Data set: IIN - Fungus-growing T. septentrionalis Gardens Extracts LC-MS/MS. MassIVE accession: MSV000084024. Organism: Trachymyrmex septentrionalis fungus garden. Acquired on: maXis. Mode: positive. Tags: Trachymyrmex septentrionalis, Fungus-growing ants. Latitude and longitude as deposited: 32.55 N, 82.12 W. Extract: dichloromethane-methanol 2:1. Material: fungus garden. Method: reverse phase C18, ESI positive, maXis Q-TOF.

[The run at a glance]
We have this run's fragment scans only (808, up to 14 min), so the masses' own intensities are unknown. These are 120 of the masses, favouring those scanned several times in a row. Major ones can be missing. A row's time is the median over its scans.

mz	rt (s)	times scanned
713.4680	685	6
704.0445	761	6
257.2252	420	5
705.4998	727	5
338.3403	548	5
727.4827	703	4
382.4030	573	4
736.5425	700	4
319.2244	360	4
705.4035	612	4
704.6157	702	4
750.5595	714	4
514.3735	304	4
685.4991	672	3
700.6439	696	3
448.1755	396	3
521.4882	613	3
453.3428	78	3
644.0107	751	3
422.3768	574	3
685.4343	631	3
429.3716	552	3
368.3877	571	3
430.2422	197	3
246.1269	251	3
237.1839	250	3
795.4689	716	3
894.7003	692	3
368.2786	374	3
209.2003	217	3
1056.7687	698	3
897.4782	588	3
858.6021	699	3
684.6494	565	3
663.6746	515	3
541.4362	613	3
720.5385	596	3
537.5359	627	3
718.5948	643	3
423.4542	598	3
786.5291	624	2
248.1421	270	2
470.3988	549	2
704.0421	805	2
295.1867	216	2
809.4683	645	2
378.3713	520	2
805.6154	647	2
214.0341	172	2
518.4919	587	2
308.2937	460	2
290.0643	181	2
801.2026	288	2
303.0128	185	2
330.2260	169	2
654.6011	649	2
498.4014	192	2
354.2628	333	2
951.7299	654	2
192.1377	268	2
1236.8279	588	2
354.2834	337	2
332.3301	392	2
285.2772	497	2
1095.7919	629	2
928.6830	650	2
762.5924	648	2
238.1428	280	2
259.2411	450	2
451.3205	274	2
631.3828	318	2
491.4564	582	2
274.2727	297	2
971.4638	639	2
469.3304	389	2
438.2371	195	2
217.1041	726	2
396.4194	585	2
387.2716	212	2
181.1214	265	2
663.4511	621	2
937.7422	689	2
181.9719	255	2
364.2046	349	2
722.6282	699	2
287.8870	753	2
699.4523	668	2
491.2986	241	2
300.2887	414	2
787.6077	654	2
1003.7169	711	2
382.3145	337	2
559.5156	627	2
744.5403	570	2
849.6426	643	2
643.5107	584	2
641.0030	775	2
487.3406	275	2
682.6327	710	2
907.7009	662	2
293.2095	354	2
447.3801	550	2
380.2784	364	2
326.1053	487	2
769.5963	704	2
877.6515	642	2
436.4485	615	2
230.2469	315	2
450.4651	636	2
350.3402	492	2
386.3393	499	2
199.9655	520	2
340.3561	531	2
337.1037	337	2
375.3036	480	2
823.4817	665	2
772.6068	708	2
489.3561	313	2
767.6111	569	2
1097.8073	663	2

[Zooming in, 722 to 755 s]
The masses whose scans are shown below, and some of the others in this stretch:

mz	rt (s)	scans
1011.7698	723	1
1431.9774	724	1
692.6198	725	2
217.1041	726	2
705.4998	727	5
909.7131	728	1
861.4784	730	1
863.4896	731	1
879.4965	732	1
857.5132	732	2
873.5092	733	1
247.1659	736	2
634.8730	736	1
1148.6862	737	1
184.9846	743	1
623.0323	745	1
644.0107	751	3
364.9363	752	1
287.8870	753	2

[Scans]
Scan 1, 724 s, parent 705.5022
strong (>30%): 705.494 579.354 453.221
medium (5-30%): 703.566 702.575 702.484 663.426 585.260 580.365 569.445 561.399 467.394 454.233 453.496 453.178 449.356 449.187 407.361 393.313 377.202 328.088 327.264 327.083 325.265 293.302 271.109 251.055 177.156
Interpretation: Ion formula probably C45H70O4P+. A better scan would help confirm this.

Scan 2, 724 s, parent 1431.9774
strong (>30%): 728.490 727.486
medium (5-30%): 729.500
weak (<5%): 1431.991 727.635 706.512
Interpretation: Ion formula probably C90H138NaO8P2+. Another ion of the same compound would help confirm this. Some main peaks are unassigned, so the spectrum may be mixed.

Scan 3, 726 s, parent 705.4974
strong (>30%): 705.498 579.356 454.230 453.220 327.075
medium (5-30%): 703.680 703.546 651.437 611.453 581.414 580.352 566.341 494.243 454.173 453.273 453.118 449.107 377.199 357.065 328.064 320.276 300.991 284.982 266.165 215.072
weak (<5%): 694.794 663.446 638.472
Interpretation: Ion formula probably C45H70O4P+. A better scan would help confirm this.
Annotated peaks:
- 705.498 precursor
- 581.414 C37H58O3P+
- 579.356 C36H52O4P+
- 453.220 C27H34O4P+
- 327.075 C18H16O4P+

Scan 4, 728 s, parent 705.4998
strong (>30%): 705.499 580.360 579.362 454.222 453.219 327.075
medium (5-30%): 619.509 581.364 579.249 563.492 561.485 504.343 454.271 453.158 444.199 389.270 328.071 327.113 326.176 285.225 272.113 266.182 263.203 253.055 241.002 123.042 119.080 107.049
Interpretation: Ion formula probably C45H70O4P+.
Candidates for C45H69O4P [M+H]+, with the chance of each:
- tris(4-nonylphenyl) phosphate, CCCCCCCCCc1ccc(OP(=O)(Oc2ccc(CCCCCCCCC)cc2)Oc2ccc(CCCCCCCCC)cc2)cc1: 0.06
- tris(2-nonylphenyl) phosphate, CCCCCCCCCc1ccccc1OP(=O)(Oc1ccccc1CCCCCCCCC)Oc1ccccc1CCCCCCCCC: 0.04
- other: 0.90
Annotated peaks:
- 705.499 precursor
- 579.362 C36H52O4P+
- 453.219 C27H34O4P+
- 327.113 C19H20O3P+
- 327.075 C18H16O4P+
- 107.049 C7H7O+

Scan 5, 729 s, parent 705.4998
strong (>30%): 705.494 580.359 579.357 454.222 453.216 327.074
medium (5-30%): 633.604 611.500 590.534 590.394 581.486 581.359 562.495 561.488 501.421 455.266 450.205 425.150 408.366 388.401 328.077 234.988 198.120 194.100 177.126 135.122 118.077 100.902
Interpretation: Ion formula probably C45H70O4P+.
Candidates for C45H69O4P [M+H]+, with the chance of each:
- tris(4-nonylphenyl) phosphate, CCCCCCCCCc1ccc(OP(=O)(Oc2ccc(CCCCCCCCC)cc2)Oc2ccc(CCCCCCCCC)cc2)cc1: 0.06
- tris(2-nonylphenyl) phosphate, CCCCCCCCCc1ccccc1OP(=O)(Oc1ccccc1CCCCCCCCC)Oc1ccccc1CCCCCCCCC: 0.04
- other: 0.90
Annotated peaks:
- 705.494 precursor
- 579.357 C36H52O4P+
- 453.216 C27H34O4P+
- 177.126 C12H17O+

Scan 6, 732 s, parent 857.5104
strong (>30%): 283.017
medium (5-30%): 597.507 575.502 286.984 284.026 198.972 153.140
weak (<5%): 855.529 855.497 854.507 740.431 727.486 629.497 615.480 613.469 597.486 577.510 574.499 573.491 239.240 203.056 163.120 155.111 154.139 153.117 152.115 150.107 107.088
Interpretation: Likely formula C43H79O13P ([M+Na]+, ion C43H79NaO13P+).

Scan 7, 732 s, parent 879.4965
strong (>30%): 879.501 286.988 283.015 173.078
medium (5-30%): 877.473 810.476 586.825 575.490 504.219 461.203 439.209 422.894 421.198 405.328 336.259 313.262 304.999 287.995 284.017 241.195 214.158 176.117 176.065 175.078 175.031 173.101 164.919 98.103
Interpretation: Comes out with scan 6, and together they fit one molecule, C43H79O13P, as [M+Na]+ there and [M+2Na-H]+ here. Going by this scan only: Ion formula probably C45H77NaO13P+.
Annotated peaks:
- 879.501 precursor
- 241.195 C18H25+
- 173.078 C6H14NaO4+

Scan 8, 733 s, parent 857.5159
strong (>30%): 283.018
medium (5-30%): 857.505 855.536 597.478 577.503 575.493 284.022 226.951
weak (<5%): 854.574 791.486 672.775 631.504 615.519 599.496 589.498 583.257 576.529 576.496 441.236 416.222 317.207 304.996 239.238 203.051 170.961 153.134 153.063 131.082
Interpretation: Probably PI 34:2, C43H79O13P, as [M+Na]+.
Annotated peaks:
- 857.505 precursor
- 577.503 C33H69O7+
- 283.018 C6H13NaO9P+

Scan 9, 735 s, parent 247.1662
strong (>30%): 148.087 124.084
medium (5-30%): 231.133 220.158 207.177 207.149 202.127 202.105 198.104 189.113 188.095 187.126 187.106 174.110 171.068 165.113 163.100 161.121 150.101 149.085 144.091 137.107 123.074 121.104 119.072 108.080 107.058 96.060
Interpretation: The ion is C12H19N6+. A better scan would help confirm this. Some main peaks are unassigned, so the spectrum may be mixed.

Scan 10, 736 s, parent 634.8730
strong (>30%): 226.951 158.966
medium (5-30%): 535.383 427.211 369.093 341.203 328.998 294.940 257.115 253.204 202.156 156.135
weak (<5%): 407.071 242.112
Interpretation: Likely salt cluster ion.

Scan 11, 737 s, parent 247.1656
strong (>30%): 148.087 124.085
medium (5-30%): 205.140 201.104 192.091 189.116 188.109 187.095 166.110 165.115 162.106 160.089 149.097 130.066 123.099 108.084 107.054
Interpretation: Ion formula probably C12H19N6+. A better scan would help confirm this. Some main peaks are unassigned, so the spectrum may be mixed.

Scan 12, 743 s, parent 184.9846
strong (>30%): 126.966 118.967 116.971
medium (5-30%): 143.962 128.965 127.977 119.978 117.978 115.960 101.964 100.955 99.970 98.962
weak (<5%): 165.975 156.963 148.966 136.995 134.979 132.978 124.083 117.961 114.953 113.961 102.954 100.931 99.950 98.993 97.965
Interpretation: Likely inorganic or metal-containing ion.

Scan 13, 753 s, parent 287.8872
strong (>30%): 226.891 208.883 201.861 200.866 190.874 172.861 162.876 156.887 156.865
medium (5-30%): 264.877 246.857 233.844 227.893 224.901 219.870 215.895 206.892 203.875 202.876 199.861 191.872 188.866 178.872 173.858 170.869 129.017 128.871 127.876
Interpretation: Ion formula probably C4H5Cl2KNO5S+. A better scan would help confirm this. Some main peaks are unassigned, so the spectrum may be mixed.

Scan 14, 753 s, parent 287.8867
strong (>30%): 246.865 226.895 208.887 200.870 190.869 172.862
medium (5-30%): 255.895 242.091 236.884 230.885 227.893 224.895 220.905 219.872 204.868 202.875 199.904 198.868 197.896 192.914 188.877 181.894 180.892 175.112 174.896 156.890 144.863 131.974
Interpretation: Ion formula probably C4H5Cl2KNO5S+. A better scan would help confirm this.

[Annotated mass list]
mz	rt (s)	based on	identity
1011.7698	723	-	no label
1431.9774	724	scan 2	tentatively C90H138NaO8P2+ (the spectrum may be mixed)
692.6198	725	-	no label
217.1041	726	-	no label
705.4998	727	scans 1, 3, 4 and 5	tentatively C45H70O4P+
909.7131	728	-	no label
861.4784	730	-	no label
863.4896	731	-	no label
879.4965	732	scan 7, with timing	tentatively C45H77NaO13P+, though it may just be [M+2Na-H]+ of the molecule that gives 857.5132 (likely PI 34:2)
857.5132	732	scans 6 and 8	likely PI 34:2, C43H79O13P [M+Na]+
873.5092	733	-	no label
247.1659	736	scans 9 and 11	probably C12H19N6+ (the spectrum may be mixed)
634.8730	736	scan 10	probably a salt cluster ion
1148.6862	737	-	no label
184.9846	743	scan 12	probably an inorganic or metal-containing ion
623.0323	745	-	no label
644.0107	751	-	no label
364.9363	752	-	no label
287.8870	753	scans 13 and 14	tentatively C4H5Cl2KNO5S+ (the spectrum may be mixed)